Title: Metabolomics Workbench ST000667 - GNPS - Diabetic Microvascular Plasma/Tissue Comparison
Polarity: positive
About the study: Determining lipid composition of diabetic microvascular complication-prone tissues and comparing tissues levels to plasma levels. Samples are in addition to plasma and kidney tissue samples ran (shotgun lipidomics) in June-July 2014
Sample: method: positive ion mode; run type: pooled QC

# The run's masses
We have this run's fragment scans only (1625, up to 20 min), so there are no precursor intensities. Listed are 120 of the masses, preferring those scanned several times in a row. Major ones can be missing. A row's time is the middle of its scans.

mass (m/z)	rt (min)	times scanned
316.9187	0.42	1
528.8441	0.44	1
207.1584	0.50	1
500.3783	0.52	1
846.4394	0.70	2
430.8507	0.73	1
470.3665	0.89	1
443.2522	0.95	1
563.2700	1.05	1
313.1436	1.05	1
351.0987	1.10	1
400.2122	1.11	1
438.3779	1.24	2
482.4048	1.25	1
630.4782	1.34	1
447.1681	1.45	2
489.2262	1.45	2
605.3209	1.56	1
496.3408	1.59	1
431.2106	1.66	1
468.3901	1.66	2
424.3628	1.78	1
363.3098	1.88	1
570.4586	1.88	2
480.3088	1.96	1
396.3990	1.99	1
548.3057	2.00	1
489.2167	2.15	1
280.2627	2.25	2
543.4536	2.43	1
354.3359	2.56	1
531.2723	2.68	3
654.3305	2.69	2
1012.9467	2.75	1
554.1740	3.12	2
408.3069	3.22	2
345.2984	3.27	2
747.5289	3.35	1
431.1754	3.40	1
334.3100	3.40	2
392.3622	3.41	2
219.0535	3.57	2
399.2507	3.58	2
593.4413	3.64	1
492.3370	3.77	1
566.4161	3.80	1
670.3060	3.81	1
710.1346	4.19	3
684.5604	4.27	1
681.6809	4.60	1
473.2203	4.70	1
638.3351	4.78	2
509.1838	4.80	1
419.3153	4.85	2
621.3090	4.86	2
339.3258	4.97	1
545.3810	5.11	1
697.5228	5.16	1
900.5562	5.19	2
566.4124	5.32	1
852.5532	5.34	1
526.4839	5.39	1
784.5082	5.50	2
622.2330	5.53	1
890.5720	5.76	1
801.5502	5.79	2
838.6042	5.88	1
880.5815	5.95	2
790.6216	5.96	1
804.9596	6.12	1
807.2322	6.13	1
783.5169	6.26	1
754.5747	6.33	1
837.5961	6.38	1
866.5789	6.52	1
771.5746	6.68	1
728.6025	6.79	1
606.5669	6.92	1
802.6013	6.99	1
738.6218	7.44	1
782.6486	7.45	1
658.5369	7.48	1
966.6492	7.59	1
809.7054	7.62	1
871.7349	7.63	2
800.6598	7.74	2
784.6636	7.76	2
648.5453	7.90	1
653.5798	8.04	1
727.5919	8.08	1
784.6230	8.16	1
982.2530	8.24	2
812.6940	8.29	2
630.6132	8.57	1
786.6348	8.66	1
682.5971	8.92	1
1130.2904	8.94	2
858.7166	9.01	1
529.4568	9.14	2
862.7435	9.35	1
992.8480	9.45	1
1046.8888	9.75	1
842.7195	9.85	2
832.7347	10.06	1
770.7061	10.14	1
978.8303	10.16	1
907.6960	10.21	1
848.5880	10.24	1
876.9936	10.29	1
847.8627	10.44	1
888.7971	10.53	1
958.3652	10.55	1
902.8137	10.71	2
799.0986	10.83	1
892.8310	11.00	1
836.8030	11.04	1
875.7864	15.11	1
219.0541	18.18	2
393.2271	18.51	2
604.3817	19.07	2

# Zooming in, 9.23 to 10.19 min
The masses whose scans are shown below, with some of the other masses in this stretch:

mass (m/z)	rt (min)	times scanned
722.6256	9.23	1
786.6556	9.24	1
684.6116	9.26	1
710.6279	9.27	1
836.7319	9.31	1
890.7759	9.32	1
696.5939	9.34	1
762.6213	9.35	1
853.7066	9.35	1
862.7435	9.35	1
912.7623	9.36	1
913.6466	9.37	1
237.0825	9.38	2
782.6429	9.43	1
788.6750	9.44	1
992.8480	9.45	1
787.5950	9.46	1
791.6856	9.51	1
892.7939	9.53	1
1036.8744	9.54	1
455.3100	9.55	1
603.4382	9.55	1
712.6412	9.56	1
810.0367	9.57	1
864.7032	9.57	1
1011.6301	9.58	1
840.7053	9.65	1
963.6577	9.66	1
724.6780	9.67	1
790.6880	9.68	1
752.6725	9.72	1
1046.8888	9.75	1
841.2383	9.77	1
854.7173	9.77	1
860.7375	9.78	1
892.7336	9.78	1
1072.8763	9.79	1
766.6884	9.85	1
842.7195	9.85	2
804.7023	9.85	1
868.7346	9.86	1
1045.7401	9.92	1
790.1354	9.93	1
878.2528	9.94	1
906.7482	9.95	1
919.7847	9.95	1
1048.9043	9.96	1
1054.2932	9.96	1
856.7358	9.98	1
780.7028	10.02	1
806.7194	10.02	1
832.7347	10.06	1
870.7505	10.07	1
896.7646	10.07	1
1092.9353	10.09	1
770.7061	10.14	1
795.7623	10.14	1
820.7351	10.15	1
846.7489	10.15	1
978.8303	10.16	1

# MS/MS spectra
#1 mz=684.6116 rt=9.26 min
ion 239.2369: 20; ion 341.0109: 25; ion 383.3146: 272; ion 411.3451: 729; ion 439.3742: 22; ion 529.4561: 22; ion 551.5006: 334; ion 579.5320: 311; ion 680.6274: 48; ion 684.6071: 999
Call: [M+NH4]+ of TG 38:0, C41H78O6 (rule-based lipid annotation). Only the total of carbons and double bonds is known.
Peak formulas, by exact mass:
  383.3146 = C23H43O4+
  411.3451 = C25H47O4+

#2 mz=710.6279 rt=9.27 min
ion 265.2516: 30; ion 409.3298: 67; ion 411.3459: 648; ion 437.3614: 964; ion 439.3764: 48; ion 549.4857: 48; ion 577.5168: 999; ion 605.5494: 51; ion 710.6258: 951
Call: [M+NH4]+ of TG 40:1, C43H80O6 (rule-based lipid annotation).
Peak formulas, by exact mass:
  409.3298 = C25H45O4+
  411.3459 = C25H47O4+
  437.3614 = C27H49O4+
  439.3764 = C27H51O4+
  549.4857 = C35H65O4+
  577.5168 = C37H69O4+
  605.5494 = C39H73O4+
  710.6258 = C43H84NO6+ precursor

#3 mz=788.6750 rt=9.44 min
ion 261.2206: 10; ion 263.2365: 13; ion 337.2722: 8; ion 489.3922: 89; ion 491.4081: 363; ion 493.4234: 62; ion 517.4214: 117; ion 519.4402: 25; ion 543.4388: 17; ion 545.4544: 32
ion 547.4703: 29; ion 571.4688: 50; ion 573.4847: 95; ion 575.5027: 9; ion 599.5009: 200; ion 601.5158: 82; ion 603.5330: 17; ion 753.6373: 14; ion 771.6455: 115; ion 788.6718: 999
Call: Lipid: TG 46:4 (C49H86O6, [M+NH4]+). Only the total of carbons and double bonds is known.
Peak formulas, by exact mass:
  489.3922 = C31H53O4+
  491.4081 = C31H55O4+
  493.4234 = C31H57O4+
  519.4402 = C33H59O4+
  543.4388 = C35H59O4+
  545.4544 = C35H61O4+
  547.4703 = C35H63O4+
  599.5009 = C39H67O4+
  603.5330 = C39H71O4+
  788.6718 = C49H90NO6+ precursor

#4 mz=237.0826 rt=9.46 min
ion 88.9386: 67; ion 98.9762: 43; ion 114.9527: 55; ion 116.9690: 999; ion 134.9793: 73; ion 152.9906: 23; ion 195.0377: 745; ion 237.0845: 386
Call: Reads as inorganic or metal-containing ion. Confidence 0.93.

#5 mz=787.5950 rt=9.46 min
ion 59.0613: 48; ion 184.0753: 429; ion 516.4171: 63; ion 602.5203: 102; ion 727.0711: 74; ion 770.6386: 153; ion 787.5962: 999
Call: Best ion formula, uncertain: C43H84N2O8P+.
Peak formulas, by exact mass:
  59.0613 = C2H7N2+
  184.0753 = C12H10NO+
  516.4171 = C29H59NO4P+
  787.5962 = C43H84N2O8P+ precursor

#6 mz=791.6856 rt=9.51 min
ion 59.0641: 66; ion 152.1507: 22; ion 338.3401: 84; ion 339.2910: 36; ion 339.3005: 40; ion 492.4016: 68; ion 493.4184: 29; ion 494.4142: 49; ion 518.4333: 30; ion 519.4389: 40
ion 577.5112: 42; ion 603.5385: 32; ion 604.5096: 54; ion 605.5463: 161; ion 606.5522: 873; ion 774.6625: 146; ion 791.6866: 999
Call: Ion formula C48H91N2O6+; adduct and structure open. Another ion of the same compound would help confirm this.

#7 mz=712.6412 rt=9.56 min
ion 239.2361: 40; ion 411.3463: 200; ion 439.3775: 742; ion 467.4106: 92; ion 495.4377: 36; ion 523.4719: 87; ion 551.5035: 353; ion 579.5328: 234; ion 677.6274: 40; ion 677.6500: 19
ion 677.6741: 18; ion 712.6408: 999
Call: triacylglycerol; TG 40:0; C43H82O6; [M+NH4]+. Sum composition; the individual chains are not resolved.
Peak formulas, by exact mass:
  239.2361 = C16H31O+
  411.3463 = C25H47O4+
  439.3775 = C27H51O4+
  467.4106 = C29H55O4+
  523.4719 = C33H63O4+
  551.5035 = C35H67O4+
  579.5328 = C37H71O4+
  712.6408 = C43H86NO6+ precursor

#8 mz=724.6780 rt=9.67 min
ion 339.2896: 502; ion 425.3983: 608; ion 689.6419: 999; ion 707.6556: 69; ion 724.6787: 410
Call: Fragments are those of a diacylglycerol. Mass fits DG 18:1_24:0, C45H86O5, as [M+NH4]+.
Peak formulas, by exact mass:
  339.2896 = C21H39O3+
  425.3983 = C27H53O3+
  689.6419 = C45H85O4+
  707.6556 = C45H87O5+
  724.6787 = C45H90NO5+ precursor

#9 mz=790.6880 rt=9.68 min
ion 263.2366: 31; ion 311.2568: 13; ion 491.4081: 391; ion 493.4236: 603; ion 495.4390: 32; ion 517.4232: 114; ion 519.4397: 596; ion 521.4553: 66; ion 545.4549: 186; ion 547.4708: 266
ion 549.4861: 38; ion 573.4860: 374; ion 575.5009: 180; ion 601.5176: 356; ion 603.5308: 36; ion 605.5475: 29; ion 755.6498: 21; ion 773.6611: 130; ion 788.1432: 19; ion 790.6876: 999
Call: Lipid: TG 46:3 (C49H88O6, [M+NH4]+). Only the total of carbons and double bonds is known.
Peak formulas, by exact mass:
  263.2366 = C18H31O+
  491.4081 = C31H55O4+
  493.4236 = C31H57O4+
  495.4390 = C31H59O4+
  517.4232 = C33H57O4+
  519.4397 = C33H59O4+
  521.4553 = C33H61O4+
  545.4549 = C35H61O4+
  547.4708 = C35H63O4+
  549.4861 = C35H65O4+
  573.4860 = C37H65O4+
  575.5009 = C37H67O4+
  601.5176 = C39H69O4+
  790.6876 = C49H92NO6+ precursor

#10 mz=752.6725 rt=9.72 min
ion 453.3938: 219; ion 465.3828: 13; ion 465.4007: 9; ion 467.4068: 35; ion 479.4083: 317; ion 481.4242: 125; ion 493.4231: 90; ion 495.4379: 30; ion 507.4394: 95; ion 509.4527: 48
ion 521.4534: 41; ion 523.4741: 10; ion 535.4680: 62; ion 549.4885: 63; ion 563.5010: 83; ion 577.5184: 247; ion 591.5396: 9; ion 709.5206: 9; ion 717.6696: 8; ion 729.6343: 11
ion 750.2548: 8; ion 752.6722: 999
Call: triacylglycerol; TG 43:1; C46H86O6; [M+NH4]+.
Peak formulas, by exact mass:
  453.3938 = C28H53O4+
  479.4083 = C30H55O4+
  481.4242 = C30H57O4+
  493.4231 = C31H57O4+
  507.4394 = C32H59O4+
  549.4885 = C35H65O4+
  563.5010 = C36H67O4+
  577.5184 = C37H69O4+
  752.6722 = C46H90NO6+ precursor

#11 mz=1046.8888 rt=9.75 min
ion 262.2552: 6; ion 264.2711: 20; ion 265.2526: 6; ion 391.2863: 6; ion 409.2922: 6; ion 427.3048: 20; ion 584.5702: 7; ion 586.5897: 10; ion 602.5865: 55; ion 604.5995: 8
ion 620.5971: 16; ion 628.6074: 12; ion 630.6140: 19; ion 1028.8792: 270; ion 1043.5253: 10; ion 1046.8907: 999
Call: Best ion formula, uncertain: C64H120NO9+. Another ion of the same compound would help confirm this.

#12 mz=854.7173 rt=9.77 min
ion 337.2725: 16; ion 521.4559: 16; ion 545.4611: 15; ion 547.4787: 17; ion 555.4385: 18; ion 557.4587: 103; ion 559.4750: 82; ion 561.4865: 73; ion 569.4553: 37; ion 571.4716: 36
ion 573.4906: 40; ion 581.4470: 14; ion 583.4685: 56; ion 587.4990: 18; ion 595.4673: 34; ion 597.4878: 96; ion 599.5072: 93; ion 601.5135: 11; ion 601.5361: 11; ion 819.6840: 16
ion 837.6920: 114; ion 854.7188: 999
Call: Ion formula C54H96NO6+; adduct and structure open. Confidence 0.98. Class: Glycerolipids.
Peak formulas, by exact mass:
  337.2725 = C21H37O3+
  521.4559 = C33H61O4+
  545.4611 = C35H61O4+
  555.4385 = C36H59O4+
  557.4587 = C36H61O4+
  559.4750 = C36H63O4+
  561.4865 = C36H65O4+
  569.4553 = C37H61O4+
  571.4716 = C37H63O4+
  573.4906 = C37H65O4+
  581.4470 = C37H59NO4+•
  597.4878 = C39H65O4+
  599.5072 = C39H67O4+
  819.6840 = C54H91O5+
  854.7188 = C54H96NO6+ precursor

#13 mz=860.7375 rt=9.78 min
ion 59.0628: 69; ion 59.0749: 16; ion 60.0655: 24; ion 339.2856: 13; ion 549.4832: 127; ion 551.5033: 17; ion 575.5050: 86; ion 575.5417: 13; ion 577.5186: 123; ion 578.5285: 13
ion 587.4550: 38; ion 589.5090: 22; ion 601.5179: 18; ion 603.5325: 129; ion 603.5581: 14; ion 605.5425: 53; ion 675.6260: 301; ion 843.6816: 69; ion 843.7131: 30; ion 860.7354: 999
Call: Best ion formula, uncertain: C53H98NO7+.
Peak formulas, by exact mass:
  551.5033 = C35H67O4+
  575.5050 = C37H67O4+
  575.5417 = C38H71O3+
  577.5186 = C37H69O4+
  587.4550 = C36H61NO5+•
  601.5179 = C39H69O4+
  603.5325 = C39H71O4+
  603.5581 = C36H75O6+
  605.5425 = C38H71NO4+•
  675.6260 = C44H83O4+
  843.7131 = C53H95O7+
  860.7354 = C53H98NO7+ precursor

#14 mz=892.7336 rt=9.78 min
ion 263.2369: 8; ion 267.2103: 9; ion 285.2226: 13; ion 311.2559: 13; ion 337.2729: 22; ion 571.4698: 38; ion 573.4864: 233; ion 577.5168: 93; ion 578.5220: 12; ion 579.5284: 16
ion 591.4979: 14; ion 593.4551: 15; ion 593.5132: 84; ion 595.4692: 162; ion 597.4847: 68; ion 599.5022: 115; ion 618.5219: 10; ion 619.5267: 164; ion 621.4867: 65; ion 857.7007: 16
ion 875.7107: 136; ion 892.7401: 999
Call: Lipid: TG 54:8 (C57H94O6, [M+NH4]+). Only the total of carbons and double bonds is known.
Peak formulas, by exact mass:
  285.2226 = C20H29O+
  337.2729 = C21H37O3+
  571.4698 = C37H63O4+
  573.4864 = C37H65O4+
  577.5168 = C37H69O4+
  591.4979 = C37H67O5+
  593.4551 = C39H61O4+
  593.5132 = C37H69O5+
  599.5022 = C39H67O4+
  621.4867 = C41H65O4+
  857.7007 = C57H93O5+
  875.7107 = C57H95O6+
  892.7401 = C57H98NO6+ precursor

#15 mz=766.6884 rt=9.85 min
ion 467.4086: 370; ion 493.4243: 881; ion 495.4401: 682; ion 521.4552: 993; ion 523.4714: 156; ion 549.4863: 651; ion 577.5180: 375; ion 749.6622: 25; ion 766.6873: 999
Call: [M+NH4]+ of TG 44:1, C47H88O6 (rule-based lipid annotation). Only the total of carbons and double bonds is known.
Peak formulas, by exact mass:
  467.4086 = C29H55O4+
  493.4243 = C31H57O4+
  495.4401 = C31H59O4+
  521.4552 = C33H61O4+
  523.4714 = C33H63O4+
  549.4863 = C35H65O4+
  577.5180 = C37H69O4+
  766.6873 = C47H92NO6+ precursor

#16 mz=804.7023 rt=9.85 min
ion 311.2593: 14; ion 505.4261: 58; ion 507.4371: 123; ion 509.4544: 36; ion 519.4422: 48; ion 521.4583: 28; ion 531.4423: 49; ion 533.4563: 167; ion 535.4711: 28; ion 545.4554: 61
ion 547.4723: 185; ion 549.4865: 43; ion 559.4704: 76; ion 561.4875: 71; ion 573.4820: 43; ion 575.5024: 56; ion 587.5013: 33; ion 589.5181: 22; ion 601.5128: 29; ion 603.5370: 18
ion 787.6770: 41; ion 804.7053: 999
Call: [M+NH4]+ of TG 47:3, C50H90O6 (rule-based lipid annotation). Only the total of carbons and double bonds is known.
Peak formulas, by exact mass:
  311.2593 = C19H35O3+
  505.4261 = C32H57O4+
  509.4544 = C32H61O4+
  519.4422 = C33H59O4+
  521.4583 = C33H61O4+
  531.4423 = C34H59O4+
  533.4563 = C34H61O4+
  535.4711 = C34H63O4+
  545.4554 = C35H61O4+
  547.4723 = C35H63O4+
  549.4865 = C35H65O4+
  559.4704 = C36H63O4+
  561.4875 = C36H65O4+
  575.5024 = C37H67O4+
  587.5013 = C38H67O4+
  589.5181 = C38H69O4+
  603.5370 = C39H71O4+
  804.7053 = C50H94NO6+ precursor

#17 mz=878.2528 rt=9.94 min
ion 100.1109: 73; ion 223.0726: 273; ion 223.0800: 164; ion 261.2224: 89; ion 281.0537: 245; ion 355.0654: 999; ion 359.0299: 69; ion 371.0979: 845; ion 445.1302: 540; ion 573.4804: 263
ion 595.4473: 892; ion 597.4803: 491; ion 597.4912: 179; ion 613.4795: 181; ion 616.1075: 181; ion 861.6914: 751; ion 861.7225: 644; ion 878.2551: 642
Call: Reads as siloxane background ion. A better scan would help confirm this. Confidence 0.93.

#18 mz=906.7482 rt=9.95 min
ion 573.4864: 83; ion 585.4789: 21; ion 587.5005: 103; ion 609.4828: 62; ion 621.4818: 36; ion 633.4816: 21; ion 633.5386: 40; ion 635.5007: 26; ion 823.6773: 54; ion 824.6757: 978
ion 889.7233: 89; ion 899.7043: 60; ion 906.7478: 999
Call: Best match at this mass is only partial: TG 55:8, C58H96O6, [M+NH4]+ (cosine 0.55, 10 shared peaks). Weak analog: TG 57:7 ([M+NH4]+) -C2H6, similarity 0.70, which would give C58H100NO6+.

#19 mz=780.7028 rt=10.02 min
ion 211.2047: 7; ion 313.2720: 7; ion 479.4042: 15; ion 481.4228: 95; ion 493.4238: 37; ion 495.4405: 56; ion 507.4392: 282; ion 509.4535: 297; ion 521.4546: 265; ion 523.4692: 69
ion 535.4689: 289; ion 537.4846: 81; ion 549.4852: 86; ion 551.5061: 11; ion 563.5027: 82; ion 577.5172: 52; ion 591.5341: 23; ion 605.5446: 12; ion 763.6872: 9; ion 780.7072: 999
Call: triacylglycerol; TG 45:1; C48H90O6; [M+NH4]+.
Peak formulas, by exact mass:
  493.4238 = C31H57O4+
  495.4405 = C31H59O4+
  507.4392 = C32H59O4+
  521.4546 = C33H61O4+
  563.5027 = C36H67O4+
  577.5172 = C37H69O4+
  591.5341 = C38H71O4+
  780.7072 = C48H94NO6+ precursor

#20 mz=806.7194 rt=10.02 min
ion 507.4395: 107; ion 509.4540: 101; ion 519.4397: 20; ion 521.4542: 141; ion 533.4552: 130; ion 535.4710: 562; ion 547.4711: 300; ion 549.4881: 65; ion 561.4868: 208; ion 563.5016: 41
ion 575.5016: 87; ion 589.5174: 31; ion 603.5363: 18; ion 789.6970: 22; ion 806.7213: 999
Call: triacylglycerol; TG 47:2; C50H92O6; [M+NH4]+. Only the total of carbons and double bonds is known.
Peak formulas, by exact mass:
  507.4395 = C32H59O4+
  521.4542 = C33H61O4+
  533.4552 = C34H61O4+
  535.4710 = C34H63O4+
  547.4711 = C35H63O4+
  549.4881 = C35H65O4+
  561.4868 = C36H65O4+
  563.5016 = C36H67O4+
  575.5016 = C37H67O4+
  589.5174 = C38H69O4+
  806.7213 = C50H96NO6+ precursor

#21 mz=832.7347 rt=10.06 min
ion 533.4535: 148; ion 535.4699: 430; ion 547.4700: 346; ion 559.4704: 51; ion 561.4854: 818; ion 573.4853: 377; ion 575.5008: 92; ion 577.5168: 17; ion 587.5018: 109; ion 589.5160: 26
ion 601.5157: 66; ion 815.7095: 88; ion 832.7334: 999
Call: [M+NH4]+ of TG 49:3, C52H94O6 (rule-based lipid annotation). Sum composition; the individual chains are not resolved.
Peak formulas, by exact mass:
  535.4699 = C34H63O4+
  547.4700 = C35H63O4+
  559.4704 = C36H63O4+
  561.4854 = C36H65O4+
  573.4853 = C37H65O4+
  575.5008 = C37H67O4+
  587.5018 = C38H67O4+
  815.7095 = C52H95O6+
  832.7334 = C52H98NO6+ precursor

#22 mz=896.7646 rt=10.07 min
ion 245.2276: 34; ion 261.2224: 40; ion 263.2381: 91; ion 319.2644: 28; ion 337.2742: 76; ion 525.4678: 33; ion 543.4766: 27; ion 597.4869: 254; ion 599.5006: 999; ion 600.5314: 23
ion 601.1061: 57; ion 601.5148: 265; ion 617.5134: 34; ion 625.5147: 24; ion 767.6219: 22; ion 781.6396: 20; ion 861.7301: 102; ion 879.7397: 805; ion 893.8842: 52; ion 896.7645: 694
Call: [M+NH4]+ of TG 54:6, C57H98O6 (rule-based lipid annotation).
Peak formulas, by exact mass:
  261.2224 = C18H29O+
  263.2381 = C18H31O+
  337.2742 = C21H37O3+
  597.4869 = C39H65O4+
  861.7301 = C57H97O5+
  879.7397 = C57H99O6+
  896.7645 = C57H102NO6+ precursor

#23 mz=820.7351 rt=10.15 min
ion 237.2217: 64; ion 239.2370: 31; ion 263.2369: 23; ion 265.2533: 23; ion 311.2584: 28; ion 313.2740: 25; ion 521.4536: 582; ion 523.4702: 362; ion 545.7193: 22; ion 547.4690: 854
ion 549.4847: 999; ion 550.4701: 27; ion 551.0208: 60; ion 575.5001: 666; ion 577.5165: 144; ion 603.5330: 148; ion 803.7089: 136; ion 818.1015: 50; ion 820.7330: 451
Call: triacylglycerol; TG 48:2; C51H94O6; [M+NH4]+. Only the total of carbons and double bonds is known.
Peak formulas, by exact mass:
  237.2217 = C16H29O+
  523.4702 = C33H63O4+
  577.5165 = C37H69O4+
  603.5330 = C39H71O4+
  803.7089 = C51H95O6+
  820.7330 = C51H98NO6+ precursor

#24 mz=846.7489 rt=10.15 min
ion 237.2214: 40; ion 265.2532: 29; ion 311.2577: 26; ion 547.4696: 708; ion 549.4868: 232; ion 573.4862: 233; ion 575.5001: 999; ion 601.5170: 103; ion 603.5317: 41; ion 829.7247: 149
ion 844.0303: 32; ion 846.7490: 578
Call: triacylglycerol; TG 50:3; C53H96O6; [M+NH4]+.
Peak formulas, by exact mass:
  547.4696 = C35H63O4+
  549.4868 = C35H65O4+
  573.4862 = C37H65O4+
  601.5170 = C39H69O4+
  829.7247 = C53H97O6+
  846.7490 = C53H100NO6+ precursor

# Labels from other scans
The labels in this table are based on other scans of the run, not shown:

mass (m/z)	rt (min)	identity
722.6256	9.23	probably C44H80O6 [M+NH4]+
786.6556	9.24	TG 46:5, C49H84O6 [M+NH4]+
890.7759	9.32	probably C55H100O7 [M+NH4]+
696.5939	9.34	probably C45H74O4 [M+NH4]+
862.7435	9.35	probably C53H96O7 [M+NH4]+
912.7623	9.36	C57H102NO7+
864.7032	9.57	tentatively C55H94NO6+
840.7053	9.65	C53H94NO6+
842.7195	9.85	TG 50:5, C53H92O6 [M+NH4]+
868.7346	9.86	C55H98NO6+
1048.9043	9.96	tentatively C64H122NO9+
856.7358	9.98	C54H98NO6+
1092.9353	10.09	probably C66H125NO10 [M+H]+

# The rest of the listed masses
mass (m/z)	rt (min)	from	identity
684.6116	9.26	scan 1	TG 38:0, C41H78O6 [M+NH4]+
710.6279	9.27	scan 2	TG 40:1, C43H80O6 [M+NH4]+
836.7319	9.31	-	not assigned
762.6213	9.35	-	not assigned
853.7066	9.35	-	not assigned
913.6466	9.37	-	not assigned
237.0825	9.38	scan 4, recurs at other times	probably an inorganic or metal-containing ion (perhaps background, or a peak's tail)
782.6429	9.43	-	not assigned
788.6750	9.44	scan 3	TG 46:4, C49H86O6 [M+NH4]+
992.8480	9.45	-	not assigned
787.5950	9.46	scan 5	tentatively C43H84N2O8P+
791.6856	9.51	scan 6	probably C48H91N2O6+
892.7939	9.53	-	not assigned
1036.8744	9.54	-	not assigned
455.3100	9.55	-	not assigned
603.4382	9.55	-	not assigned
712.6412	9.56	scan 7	TG 40:0, C43H82O6 [M+NH4]+
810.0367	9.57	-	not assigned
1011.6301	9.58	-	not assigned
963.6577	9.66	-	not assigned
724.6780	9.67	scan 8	DG 18:1_24:0, C45H86O5 [M+NH4]+
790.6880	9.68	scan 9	TG 46:3, C49H88O6 [M+NH4]+
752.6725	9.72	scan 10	TG 43:1, C46H86O6 [M+NH4]+
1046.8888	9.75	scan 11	tentatively C64H120NO9+
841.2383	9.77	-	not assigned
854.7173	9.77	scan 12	C54H96NO6+
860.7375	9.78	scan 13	tentatively C53H98NO7+
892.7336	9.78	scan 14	TG 54:8, C57H94O6 [M+NH4]+
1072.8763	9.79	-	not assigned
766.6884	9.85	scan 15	TG 44:1, C47H88O6 [M+NH4]+
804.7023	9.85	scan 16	TG 47:3, C50H90O6 [M+NH4]+
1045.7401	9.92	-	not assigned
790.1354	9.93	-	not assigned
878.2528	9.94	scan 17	probably a siloxane background ion
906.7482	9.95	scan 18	not assigned
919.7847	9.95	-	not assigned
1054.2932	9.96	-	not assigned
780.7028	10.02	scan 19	TG 45:1, C48H90O6 [M+NH4]+
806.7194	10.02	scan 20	TG 47:2, C50H92O6 [M+NH4]+
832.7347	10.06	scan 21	TG 49:3, C52H94O6 [M+NH4]+
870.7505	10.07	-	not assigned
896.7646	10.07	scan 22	TG 54:6, C57H98O6 [M+NH4]+
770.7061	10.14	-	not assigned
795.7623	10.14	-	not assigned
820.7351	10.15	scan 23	TG 48:2, C51H94O6 [M+NH4]+
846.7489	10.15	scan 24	TG 50:3, C53H96O6 [M+NH4]+
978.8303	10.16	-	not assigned